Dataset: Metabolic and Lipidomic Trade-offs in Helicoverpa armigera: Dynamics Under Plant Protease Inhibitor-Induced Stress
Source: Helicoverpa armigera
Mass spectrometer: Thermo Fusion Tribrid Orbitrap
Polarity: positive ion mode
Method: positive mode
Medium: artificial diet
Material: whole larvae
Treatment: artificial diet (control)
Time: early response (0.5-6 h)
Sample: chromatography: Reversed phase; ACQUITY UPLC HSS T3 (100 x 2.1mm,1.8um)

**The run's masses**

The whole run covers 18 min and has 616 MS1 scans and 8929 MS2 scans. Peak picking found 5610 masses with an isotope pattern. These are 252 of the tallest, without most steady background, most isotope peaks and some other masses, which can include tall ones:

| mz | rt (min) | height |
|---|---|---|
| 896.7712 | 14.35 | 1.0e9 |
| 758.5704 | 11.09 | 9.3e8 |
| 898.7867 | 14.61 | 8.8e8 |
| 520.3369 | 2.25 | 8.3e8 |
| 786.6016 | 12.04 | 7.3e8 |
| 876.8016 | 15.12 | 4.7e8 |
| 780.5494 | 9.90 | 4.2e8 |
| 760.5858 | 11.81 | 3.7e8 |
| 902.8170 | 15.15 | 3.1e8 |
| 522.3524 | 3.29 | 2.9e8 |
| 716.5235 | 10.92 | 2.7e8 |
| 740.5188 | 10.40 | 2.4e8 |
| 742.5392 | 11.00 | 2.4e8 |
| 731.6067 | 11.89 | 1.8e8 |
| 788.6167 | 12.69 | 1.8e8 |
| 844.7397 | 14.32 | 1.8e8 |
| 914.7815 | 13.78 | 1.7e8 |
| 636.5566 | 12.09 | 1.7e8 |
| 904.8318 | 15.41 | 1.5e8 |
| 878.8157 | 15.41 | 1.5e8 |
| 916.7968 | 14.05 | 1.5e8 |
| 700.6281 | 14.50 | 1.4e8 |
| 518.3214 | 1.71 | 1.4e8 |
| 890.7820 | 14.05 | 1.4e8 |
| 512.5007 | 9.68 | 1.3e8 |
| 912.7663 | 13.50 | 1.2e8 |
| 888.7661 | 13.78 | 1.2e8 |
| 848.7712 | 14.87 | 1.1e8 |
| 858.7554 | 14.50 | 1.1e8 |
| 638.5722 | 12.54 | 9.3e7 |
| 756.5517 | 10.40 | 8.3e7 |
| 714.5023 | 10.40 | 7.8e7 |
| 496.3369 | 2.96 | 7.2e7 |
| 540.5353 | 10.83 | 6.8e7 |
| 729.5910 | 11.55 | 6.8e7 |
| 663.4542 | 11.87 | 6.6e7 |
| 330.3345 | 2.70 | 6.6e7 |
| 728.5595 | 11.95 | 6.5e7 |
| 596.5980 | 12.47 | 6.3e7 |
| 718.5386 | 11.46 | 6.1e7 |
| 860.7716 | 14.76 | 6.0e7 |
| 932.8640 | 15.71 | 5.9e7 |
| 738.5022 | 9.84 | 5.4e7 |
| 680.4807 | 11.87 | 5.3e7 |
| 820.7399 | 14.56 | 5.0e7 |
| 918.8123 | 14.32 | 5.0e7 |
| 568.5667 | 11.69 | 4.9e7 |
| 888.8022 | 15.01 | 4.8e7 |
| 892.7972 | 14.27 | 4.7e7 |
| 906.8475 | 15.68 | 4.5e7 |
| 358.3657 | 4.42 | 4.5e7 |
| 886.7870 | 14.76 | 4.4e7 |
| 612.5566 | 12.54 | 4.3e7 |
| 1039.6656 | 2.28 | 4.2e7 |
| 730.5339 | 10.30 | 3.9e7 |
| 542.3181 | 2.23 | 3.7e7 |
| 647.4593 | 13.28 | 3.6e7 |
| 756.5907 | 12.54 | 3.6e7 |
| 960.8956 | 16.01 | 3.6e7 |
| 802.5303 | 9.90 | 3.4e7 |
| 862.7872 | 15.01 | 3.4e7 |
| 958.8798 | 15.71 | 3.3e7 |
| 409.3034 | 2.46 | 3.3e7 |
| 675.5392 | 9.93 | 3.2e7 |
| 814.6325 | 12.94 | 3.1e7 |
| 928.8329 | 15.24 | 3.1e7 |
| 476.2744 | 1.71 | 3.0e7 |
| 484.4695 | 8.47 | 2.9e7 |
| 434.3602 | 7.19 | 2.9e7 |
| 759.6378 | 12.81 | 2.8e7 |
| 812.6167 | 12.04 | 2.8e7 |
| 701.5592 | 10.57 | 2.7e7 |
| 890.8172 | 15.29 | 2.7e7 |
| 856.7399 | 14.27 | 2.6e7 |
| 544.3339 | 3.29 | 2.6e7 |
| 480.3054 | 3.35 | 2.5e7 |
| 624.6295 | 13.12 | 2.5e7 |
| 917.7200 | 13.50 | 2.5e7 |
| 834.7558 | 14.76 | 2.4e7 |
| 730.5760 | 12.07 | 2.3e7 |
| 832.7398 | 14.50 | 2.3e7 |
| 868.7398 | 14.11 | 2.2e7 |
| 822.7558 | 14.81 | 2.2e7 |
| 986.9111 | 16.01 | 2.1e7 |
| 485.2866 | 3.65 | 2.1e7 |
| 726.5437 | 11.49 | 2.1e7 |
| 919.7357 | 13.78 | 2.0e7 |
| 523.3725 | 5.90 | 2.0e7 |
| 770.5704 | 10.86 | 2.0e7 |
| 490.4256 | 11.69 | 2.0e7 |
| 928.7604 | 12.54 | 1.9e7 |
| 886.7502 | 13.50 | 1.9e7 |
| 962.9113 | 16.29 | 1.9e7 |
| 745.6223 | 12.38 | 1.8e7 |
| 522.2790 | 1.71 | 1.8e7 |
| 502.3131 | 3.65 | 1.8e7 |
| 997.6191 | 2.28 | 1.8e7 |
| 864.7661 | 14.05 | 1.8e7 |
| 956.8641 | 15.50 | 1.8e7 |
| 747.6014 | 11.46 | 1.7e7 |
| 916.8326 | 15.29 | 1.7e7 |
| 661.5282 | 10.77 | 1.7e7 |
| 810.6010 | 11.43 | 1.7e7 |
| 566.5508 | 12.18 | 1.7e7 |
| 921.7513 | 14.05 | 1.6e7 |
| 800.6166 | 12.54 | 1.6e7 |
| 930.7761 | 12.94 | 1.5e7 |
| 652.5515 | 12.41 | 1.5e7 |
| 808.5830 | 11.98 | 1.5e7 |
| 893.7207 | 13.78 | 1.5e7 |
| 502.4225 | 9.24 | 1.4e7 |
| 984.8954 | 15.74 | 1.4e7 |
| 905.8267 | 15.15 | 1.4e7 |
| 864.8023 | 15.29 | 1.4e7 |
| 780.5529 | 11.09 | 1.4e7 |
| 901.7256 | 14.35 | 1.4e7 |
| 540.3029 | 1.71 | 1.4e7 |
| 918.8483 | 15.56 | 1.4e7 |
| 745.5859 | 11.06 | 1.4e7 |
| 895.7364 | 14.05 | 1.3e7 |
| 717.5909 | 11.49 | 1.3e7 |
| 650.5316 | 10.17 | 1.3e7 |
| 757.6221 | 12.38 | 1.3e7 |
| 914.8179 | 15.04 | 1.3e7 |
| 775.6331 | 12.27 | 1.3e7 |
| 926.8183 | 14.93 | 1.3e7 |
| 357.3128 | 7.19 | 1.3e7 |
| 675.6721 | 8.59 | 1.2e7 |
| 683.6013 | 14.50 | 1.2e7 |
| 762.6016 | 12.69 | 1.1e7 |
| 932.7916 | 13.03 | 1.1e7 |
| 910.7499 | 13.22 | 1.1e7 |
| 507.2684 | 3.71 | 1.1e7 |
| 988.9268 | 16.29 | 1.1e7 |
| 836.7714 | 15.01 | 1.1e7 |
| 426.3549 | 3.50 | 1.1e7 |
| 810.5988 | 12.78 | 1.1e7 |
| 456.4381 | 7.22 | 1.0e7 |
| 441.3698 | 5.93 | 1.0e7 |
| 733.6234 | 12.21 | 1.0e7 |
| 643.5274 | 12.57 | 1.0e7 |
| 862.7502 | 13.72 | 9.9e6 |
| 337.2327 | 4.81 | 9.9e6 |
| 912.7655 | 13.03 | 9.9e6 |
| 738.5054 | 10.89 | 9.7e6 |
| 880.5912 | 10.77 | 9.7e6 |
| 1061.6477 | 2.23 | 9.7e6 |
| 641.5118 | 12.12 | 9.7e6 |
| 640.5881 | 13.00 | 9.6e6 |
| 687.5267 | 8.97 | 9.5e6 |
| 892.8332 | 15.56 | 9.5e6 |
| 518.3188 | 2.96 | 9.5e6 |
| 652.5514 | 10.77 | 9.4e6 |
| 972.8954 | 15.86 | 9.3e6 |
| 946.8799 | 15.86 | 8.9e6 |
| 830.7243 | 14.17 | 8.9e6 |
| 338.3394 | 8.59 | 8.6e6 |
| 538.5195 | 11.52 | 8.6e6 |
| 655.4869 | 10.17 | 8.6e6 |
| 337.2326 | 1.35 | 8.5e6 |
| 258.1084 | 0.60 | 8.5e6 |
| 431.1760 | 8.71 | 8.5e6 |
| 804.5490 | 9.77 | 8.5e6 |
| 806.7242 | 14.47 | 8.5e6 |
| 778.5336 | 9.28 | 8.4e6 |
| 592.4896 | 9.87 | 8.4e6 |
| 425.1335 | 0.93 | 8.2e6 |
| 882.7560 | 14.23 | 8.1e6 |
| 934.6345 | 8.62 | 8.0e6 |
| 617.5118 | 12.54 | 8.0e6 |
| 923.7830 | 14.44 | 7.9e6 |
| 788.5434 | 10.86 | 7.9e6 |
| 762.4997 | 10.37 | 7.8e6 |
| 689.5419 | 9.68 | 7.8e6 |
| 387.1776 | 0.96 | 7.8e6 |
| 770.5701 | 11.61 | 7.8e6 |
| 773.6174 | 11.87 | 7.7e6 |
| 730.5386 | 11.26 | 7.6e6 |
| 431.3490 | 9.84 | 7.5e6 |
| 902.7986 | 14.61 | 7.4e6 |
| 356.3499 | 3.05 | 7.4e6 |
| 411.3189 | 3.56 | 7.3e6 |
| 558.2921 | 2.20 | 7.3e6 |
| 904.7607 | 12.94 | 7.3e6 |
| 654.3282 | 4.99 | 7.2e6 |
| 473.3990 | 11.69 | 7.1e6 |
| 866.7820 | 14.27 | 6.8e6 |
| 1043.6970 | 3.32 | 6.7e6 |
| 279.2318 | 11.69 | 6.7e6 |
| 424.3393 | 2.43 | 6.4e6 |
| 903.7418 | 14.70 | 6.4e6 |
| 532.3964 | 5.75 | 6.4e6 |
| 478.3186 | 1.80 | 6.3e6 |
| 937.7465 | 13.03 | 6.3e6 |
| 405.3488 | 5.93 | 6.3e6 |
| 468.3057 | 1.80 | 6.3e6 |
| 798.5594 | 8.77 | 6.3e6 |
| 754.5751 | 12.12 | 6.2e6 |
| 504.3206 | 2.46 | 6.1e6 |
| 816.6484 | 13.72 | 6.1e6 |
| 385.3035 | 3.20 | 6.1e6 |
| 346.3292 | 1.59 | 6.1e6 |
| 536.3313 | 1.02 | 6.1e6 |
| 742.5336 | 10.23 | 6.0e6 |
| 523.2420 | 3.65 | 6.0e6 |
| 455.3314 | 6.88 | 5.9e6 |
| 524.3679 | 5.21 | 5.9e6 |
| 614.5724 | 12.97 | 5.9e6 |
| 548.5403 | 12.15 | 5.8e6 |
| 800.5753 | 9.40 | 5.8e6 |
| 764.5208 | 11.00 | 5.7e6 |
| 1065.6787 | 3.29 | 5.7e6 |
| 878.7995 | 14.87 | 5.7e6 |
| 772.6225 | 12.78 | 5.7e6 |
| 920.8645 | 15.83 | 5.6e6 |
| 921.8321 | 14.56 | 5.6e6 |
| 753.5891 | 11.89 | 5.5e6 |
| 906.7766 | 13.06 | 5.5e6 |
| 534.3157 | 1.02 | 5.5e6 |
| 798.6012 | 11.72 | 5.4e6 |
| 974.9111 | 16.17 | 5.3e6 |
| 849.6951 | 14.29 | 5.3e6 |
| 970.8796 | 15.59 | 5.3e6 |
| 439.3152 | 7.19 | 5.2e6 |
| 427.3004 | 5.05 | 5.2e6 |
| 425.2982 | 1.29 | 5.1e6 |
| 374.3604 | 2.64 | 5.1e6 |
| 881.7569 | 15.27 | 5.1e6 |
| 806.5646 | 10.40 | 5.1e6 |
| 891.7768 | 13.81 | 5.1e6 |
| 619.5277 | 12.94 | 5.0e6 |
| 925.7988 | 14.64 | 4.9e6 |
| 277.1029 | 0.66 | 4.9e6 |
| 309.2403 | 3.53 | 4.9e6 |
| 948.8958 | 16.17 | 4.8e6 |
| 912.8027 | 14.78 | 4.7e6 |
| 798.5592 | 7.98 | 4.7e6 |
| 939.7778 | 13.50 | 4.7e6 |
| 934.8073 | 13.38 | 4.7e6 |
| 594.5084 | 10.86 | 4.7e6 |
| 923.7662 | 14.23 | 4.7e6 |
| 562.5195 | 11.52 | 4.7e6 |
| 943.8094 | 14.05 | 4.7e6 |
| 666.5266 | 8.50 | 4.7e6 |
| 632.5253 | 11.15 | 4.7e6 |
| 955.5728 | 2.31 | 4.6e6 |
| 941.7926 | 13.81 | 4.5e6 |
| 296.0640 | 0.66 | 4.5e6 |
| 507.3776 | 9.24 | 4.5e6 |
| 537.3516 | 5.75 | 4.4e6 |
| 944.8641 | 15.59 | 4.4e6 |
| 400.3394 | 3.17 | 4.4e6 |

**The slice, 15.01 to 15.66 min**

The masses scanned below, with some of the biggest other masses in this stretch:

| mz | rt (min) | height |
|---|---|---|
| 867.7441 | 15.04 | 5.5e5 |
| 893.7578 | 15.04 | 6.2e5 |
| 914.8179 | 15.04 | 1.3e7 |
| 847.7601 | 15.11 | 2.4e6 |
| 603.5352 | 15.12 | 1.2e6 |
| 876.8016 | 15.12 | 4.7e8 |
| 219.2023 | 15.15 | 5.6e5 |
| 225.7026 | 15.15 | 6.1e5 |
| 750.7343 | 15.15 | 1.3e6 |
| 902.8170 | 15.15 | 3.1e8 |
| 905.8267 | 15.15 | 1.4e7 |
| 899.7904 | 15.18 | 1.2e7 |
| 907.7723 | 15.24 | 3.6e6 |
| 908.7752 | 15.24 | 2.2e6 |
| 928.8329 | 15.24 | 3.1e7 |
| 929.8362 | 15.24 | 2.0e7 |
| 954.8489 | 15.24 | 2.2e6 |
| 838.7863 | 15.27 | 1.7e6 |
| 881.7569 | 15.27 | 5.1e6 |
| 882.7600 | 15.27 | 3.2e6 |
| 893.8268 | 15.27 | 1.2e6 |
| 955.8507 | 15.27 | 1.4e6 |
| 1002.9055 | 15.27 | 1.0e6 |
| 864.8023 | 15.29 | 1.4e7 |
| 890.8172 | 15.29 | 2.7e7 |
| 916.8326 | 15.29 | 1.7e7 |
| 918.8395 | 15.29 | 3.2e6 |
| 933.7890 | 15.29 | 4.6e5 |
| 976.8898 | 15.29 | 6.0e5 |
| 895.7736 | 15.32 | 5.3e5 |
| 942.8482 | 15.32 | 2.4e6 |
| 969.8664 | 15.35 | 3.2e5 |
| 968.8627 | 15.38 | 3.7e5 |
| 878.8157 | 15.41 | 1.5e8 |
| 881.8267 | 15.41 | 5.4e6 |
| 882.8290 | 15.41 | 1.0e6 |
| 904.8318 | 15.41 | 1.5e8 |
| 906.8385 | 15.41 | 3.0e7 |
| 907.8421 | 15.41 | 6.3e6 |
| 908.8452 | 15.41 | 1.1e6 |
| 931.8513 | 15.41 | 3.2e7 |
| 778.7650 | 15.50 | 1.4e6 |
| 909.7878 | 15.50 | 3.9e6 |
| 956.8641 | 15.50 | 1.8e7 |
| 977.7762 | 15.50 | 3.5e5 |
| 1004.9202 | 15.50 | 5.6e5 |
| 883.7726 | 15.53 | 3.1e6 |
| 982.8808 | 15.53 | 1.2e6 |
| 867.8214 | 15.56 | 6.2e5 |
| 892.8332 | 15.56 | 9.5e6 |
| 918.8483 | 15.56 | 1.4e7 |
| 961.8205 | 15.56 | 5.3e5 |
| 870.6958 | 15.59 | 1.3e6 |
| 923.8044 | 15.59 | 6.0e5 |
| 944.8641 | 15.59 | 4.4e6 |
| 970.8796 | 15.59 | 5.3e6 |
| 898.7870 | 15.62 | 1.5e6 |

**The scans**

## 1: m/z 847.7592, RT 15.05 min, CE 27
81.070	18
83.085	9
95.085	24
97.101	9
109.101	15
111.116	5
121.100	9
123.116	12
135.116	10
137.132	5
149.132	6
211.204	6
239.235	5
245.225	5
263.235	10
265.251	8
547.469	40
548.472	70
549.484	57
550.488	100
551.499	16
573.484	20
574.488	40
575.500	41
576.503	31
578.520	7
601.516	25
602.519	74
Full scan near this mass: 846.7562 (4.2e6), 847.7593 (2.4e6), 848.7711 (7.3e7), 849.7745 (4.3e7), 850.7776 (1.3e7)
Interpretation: Best ion formula, uncertain: C53H100NO6+.

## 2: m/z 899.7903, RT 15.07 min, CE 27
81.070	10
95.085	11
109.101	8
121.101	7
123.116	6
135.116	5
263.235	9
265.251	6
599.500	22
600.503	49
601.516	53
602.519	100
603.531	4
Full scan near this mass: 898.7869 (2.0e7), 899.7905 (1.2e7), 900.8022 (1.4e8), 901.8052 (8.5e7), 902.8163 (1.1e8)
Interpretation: Best ion formula, uncertain: C57H104NO6+.

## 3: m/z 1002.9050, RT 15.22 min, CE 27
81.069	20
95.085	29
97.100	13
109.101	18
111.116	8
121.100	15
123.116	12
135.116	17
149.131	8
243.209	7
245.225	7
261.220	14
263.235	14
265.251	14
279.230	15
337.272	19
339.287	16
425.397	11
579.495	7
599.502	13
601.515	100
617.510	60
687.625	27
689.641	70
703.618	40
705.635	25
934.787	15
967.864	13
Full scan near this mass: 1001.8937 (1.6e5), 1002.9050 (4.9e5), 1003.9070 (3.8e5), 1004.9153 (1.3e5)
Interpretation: Mass differences fit H2O + NH3 to 967.864. Low-mass fragments fit 135.116 C10H15+, 123.116 C9H15+, 121.100 C9H13+, 111.116 C8H15+, 109.101 C8H13+, 97.100 C7H13+, 95.085 C7H11+, 81.069 C6H9+. No confident formula. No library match. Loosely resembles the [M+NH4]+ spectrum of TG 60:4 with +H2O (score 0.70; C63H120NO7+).

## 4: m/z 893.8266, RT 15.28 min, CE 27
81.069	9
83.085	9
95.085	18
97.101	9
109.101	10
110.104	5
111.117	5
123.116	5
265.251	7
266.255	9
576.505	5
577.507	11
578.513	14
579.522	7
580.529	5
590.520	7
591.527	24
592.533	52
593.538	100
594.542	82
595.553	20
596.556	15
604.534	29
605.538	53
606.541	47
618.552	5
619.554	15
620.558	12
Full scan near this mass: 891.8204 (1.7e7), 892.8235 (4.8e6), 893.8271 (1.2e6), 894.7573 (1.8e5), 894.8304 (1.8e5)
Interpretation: Ion formula C55H109N2O6+; adduct and structure open. This ion alone may not settle the call.
Annotated peaks:
620.558 C39H74NO4+
619.554 C35H75N2O6+
606.541 C38H72NO4+
596.556 C37H74NO4+
594.542 C37H72NO4+
580.529 C36H70NO4+
578.513 C36H68NO4+
577.507 C32H69N2O6+
265.251 C18H33O+
123.116 C9H15+
111.117 C8H15+
109.101 C8H13+
97.101 C7H13+
95.085 C7H11+
83.085 C6H11+
81.069 C6H9+

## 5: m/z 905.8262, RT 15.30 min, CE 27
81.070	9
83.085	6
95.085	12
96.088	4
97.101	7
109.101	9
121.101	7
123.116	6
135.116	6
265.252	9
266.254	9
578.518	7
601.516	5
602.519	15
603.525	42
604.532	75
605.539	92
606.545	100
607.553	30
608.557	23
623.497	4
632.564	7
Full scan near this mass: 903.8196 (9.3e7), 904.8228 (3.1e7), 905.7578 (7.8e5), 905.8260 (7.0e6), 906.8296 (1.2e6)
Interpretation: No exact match. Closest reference: TG 54:2 ([M+NH4]+ 904.8328), shifted by +0.9952 (+N -CH). Likely C56H105NO6, observed as [M+NH4]+. Treat the relationship as a lead only.
Annotated peaks:
606.545 C38H72NO4+
265.252 C18H33O+
135.116 C10H15+
123.116 C9H15+
121.101 C9H13+
109.101 C8H13+
97.101 C7H13+
95.085 C7H11+

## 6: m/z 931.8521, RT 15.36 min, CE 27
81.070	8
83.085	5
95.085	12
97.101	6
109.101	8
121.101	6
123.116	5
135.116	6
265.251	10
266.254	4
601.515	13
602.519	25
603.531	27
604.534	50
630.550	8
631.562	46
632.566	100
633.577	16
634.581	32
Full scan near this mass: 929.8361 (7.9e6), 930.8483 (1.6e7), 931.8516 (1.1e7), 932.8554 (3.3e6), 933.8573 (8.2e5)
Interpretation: Best ion formula, uncertain: C58H111N2O6+. This ion alone may not settle the call.
Annotated peaks:
265.251 C18H33O+
135.116 C10H15+
123.116 C9H15+
121.101 C9H13+
109.101 C8H13+
97.101 C7H13+
95.085 C7H11+
83.085 C6H11+
81.070 C6H9+

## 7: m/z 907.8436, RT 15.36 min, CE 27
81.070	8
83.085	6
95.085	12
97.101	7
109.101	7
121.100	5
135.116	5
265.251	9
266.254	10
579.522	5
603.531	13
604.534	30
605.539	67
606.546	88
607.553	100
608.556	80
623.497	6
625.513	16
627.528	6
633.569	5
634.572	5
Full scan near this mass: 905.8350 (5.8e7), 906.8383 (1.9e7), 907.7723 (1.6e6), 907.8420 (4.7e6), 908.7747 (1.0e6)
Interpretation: Ion formula C56H111N2O6+; adduct and structure open. This ion alone may not settle the call.
Annotated peaks:
634.572 C40H76NO4+
633.569 C36H77N2O6+
627.528 C36H71N2O6+
625.513 C36H69N2O6+
608.556 C38H74NO4+
606.546 C38H72NO4+
605.539 C34H73N2O6+
603.531 C34H71N2O6+
265.251 C18H33O+
135.116 C10H15+
121.100 C9H13+
109.101 C8H13+
97.101 C7H13+
95.085 C7H11+
83.085 C6H11+
81.070 C6H9+

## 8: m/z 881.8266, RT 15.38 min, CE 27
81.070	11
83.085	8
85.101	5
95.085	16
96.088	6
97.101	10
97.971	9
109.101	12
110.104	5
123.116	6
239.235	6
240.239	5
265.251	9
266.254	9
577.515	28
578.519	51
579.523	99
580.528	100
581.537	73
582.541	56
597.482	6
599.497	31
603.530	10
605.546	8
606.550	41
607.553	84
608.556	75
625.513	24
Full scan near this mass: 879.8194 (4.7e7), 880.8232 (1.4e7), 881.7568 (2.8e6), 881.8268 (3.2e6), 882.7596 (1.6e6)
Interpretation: Formula only (level 4): C54H105NO6, [M+NH4]+.
Annotated peaks:
608.556 C38H74NO4+
605.546 C34H73N2O6+
603.530 C34H71N2O6+
599.497 C34H67N2O6+
582.541 C36H72NO4+
580.528 C36H70NO4+
577.515 C32H69N2O6+
265.251 C18H33O+
239.235 C16H31O+
123.116 C9H15+
109.101 C8H13+
97.101 C7H13+
95.085 C7H11+
85.101 C6H13+
83.085 C6H11+
81.070 C6H9+

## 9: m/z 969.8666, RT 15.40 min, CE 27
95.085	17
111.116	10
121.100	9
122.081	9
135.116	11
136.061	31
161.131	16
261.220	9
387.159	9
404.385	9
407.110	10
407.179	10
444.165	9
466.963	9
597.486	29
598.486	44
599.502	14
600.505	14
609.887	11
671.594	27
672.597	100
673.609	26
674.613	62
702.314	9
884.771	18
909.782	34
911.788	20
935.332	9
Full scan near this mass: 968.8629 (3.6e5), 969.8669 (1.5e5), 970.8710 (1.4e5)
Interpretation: Low-mass fragments fit 122.081 C4H12NO3+, 121.100 C9H13+, 111.116 C8H15+, 95.085 C7H11+. No confident formula. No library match.

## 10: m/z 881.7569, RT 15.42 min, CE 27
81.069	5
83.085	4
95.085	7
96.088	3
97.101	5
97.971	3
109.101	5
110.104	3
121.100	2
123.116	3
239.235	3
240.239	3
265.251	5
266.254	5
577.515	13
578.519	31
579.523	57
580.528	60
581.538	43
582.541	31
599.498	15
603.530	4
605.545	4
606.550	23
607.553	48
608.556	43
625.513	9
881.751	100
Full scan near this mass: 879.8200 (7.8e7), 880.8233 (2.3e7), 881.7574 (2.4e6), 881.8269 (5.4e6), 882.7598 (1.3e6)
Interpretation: Ion formula C55H102NaO6+; adduct and structure open. A better scan would help confirm this. The spectrum may be mixed.

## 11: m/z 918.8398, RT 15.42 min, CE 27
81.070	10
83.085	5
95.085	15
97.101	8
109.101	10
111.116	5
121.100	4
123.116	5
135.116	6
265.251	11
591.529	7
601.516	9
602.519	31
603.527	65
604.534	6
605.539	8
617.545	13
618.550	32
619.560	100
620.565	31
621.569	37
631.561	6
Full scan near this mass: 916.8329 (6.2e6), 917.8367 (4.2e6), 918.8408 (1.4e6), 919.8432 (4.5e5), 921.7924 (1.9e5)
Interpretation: Ion formula C58H110NO6+; adduct and structure open. Likely class: Glycerolipids. What was isolated is the M+2 isotope of that ion.

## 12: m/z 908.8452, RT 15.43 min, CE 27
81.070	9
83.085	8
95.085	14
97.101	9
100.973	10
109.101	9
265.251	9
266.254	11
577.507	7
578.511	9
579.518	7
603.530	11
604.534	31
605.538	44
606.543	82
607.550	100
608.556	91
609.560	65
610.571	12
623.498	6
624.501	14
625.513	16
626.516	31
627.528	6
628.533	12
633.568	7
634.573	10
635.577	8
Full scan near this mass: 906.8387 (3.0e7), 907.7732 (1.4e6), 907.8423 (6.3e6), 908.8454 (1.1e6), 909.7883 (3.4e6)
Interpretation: Low-mass fragments fit 109.101 C8H13+, 97.101 C7H13+, 95.085 C7H11+, 83.085 C6H11+, 81.070 C6H9+. No confident formula. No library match.

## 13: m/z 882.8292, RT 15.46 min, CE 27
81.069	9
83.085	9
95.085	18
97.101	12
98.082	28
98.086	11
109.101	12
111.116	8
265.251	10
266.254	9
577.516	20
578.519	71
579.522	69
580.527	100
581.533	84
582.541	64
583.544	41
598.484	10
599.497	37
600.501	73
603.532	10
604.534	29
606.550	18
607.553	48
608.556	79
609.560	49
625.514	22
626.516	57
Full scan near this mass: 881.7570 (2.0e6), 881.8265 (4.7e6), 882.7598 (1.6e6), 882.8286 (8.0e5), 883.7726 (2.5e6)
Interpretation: Low-mass fragments fit 111.116 C8H15+, 109.101 C8H13+, 97.101 C7H13+, 95.085 C7H11+, 83.085 C6H11+, 81.069 C6H9+. No confident formula. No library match. The spectrum may be mixed.

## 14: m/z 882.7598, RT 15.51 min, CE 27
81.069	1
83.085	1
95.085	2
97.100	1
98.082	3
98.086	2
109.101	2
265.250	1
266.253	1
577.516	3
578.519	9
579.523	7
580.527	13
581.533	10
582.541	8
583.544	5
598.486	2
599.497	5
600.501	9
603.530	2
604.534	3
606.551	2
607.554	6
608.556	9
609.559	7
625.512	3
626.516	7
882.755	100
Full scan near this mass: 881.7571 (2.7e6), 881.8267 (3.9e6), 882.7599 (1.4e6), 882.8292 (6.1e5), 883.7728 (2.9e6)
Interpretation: Best ion formula, uncertain: C55H102NaO6+. What was isolated is the M+1 isotope of that ion.

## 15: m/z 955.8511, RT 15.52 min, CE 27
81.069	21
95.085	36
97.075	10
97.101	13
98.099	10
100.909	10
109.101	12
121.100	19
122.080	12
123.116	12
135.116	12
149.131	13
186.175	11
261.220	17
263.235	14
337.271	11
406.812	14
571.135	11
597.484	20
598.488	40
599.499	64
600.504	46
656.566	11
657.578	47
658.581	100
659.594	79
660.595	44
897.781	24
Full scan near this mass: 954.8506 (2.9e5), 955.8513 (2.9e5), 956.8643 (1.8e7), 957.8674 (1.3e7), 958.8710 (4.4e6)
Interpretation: Low-mass fragments fit 135.116 C10H15+, 123.116 C9H15+, 122.080 C4H12NO3+, 121.100 C9H13+, 109.101 C8H13+, 97.101 C7H13+, 97.075 C5H9N2+, 95.085 C7H11+, 81.069 C6H9+. No confident formula. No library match.

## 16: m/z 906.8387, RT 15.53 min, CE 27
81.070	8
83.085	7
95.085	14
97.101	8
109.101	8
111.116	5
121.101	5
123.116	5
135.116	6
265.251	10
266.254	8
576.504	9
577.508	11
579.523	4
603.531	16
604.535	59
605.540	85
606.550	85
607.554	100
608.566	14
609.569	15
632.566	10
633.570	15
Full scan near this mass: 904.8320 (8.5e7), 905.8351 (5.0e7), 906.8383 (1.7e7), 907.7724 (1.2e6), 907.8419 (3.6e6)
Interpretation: Best ion formula, uncertain: C57H110NO6+. What was isolated is the M+2 isotope of that ion.

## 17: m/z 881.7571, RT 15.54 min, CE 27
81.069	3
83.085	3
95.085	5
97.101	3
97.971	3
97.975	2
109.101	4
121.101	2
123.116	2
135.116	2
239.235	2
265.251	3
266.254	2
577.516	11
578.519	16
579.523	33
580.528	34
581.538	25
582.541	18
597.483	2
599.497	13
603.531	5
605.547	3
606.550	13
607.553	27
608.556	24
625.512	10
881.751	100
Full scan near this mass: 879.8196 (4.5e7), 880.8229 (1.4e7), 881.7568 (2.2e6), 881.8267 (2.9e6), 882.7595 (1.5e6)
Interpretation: Ion formula C55H102NaO6+; adduct and structure open. A better scan would help confirm this. The spectrum may be mixed.

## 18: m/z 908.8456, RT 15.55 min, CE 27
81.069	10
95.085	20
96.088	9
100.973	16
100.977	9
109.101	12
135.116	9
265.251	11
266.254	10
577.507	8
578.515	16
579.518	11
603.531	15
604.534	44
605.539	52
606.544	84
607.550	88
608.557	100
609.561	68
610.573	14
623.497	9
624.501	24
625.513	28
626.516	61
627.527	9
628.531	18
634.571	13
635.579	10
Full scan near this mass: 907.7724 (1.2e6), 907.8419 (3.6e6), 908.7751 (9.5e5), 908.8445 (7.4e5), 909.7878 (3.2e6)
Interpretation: Best ion formula, uncertain: C57H112NO6+. What was isolated is the M+2 isotope of that ion. The spectrum may be mixed.

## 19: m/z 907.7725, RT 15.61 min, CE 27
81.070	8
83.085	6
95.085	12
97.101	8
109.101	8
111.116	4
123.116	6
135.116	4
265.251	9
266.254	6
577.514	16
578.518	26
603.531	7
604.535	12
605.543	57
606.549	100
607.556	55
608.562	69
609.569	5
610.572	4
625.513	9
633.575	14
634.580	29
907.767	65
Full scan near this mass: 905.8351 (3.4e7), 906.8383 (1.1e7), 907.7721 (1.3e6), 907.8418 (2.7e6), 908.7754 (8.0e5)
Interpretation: Likely formula C57H104O6 ([M+Na]+, ion C57H104NaO6+). Likely class: Glycerolipids. A better scan would help confirm this. The spectrum may be mixed.
Annotated peaks:
907.767 C57H104NaO6+ (precursor)
607.556 C37H76NaO4+
135.116 C10H15+
123.116 C9H15+
111.116 C8H15+
109.101 C8H13+
97.101 C7H13+
95.085 C7H11+
83.085 C6H11+
81.070 C6H9+

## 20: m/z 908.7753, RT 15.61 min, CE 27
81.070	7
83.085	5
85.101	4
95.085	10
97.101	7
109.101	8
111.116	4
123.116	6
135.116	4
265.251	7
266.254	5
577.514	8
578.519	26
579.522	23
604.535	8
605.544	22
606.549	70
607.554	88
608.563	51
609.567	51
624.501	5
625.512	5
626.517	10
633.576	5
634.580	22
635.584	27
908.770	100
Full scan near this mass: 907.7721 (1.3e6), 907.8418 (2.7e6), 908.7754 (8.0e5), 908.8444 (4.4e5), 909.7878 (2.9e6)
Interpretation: Best ion formula, uncertain: C57H104NaO6+. What was isolated is the M+1 isotope of that ion.

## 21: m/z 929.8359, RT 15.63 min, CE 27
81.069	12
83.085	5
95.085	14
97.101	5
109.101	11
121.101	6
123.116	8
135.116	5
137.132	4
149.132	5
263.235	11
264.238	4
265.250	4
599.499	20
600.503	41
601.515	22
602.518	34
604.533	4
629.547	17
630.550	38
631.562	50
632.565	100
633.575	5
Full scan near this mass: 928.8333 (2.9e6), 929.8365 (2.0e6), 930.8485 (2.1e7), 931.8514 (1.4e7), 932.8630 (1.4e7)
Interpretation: Low-mass fragments fit 135.116 C10H15+, 123.116 C9H15+, 121.101 C9H13+, 109.101 C8H13+, 95.085 C7H11+, 81.069 C6H9+. No confident formula. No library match.

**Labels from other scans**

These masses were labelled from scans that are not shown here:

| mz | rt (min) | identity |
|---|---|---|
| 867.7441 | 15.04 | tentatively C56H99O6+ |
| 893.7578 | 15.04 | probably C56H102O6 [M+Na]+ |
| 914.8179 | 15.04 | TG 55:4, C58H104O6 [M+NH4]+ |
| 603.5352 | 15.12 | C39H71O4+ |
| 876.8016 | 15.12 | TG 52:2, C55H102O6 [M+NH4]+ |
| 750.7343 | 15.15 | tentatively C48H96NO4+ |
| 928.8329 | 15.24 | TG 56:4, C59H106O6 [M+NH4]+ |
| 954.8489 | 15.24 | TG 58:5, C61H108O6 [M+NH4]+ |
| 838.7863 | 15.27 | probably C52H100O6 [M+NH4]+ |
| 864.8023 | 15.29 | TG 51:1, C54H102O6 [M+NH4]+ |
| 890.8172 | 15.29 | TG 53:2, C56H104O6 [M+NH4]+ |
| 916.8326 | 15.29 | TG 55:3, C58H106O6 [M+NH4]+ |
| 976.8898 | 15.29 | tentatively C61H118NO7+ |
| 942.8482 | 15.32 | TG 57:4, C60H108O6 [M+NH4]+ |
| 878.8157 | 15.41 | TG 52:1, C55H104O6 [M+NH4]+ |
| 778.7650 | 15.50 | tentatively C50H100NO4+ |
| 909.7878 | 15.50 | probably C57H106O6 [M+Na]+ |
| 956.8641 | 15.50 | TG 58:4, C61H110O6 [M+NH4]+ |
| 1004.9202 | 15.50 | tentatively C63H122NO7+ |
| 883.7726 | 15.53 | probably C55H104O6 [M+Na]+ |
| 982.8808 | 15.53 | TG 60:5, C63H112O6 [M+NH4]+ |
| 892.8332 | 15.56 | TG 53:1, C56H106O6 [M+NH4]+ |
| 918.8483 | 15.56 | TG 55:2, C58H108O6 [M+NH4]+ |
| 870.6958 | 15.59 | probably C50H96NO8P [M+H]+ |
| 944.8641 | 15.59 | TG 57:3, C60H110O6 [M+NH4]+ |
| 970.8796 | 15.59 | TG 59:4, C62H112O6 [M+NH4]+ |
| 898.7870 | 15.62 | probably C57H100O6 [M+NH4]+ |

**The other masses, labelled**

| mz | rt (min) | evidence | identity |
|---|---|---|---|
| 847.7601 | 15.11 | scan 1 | perhaps an isotope peak of C53H100NO6+ |
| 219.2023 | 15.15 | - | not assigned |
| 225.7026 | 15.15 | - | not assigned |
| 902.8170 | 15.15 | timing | probably [M+NH4]+ of the molecule that gives 907.7723 (C57H104O6) |
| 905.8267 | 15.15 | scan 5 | probably C56H105NO6 [M+NH4]+ |
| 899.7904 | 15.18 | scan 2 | perhaps an isotope peak of C57H104NO6+ |
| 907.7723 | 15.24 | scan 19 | probably C57H104O6 [M+Na]+ (the spectrum may be mixed) |
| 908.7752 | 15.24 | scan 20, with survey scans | probably an isotope peak of 907.7723 |
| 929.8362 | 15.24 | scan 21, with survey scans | probably an isotope peak of 928.8329 |
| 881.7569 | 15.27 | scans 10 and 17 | probably C55H102NaO6+ (the spectrum may be mixed) |
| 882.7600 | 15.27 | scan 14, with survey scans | probably an isotope peak of 881.7569 |
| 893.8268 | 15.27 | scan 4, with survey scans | probably an isotope peak of 890.8172, and not the ion that its scan alone suggests |
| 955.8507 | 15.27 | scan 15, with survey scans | probably an isotope peak of 954.8489 |
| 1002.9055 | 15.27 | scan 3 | not assigned |
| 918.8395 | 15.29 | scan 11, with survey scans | probably an isotope peak of 916.8326 |
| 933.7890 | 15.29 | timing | probably [M+Na]+ of the molecule that gives 928.8329 (TG 56:4) |
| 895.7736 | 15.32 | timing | probably [M+Na]+ of the molecule that gives 890.8172 (TG 53:2) |
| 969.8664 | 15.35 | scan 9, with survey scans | probably an isotope peak of 968.8627 |
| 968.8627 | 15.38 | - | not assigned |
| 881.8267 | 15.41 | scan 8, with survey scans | probably an isotope peak of 878.8157, and not the ion that its scan alone suggests |
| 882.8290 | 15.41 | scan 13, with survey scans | probably an isotope peak of 878.8157 |
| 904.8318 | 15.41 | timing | probably [M+NH4]+ of the molecule that gives 909.7878 (C57H106O6) |
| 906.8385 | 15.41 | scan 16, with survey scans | probably an isotope peak of 904.8318 |
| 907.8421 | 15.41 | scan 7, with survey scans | probably an isotope peak of 904.8318, and not the ion that its scan alone suggests |
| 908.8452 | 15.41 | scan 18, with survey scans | probably an isotope peak of 904.8318 |
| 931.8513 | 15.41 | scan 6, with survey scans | probably an isotope peak of 930.8482, and not the ion that its scan alone suggests |
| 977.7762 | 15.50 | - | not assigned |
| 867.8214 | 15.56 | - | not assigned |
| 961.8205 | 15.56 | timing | probably [M+Na]+ of the molecule that gives 956.8641 (TG 58:4) |
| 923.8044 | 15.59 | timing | probably [M+Na]+ of the molecule that gives 918.8483 (TG 55:2) |

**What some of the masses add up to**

- At 15.24 min, 2 masses probably come from one molecule, TG 56:4 (C59H106O6): 928.8329 [M+NH4]+ and 933.7890 [M+Na]+.
- At 15.24 min, 2 masses probably come from one molecule, C57H104O6: 907.7723 [M+Na]+ and 902.8170 [M+NH4]+.
- At 15.29 min, 2 masses probably come from one molecule, TG 53:2 (C56H104O6): 890.8172 [M+NH4]+ and 895.7736 [M+Na]+.
- At 15.50 min, 2 masses probably come from one molecule, TG 58:4 (C61H110O6): 956.8641 [M+NH4]+ and 961.8205 [M+Na]+.
- At 15.50 min, 2 masses probably come from one molecule, C57H106O6: 909.7878 [M+Na]+ and 904.8318 [M+NH4]+.
- At 15.56 min, 2 masses probably come from one molecule, TG 55:2 (C58H108O6): 918.8483 [M+NH4]+ and 923.8044 [M+Na]+.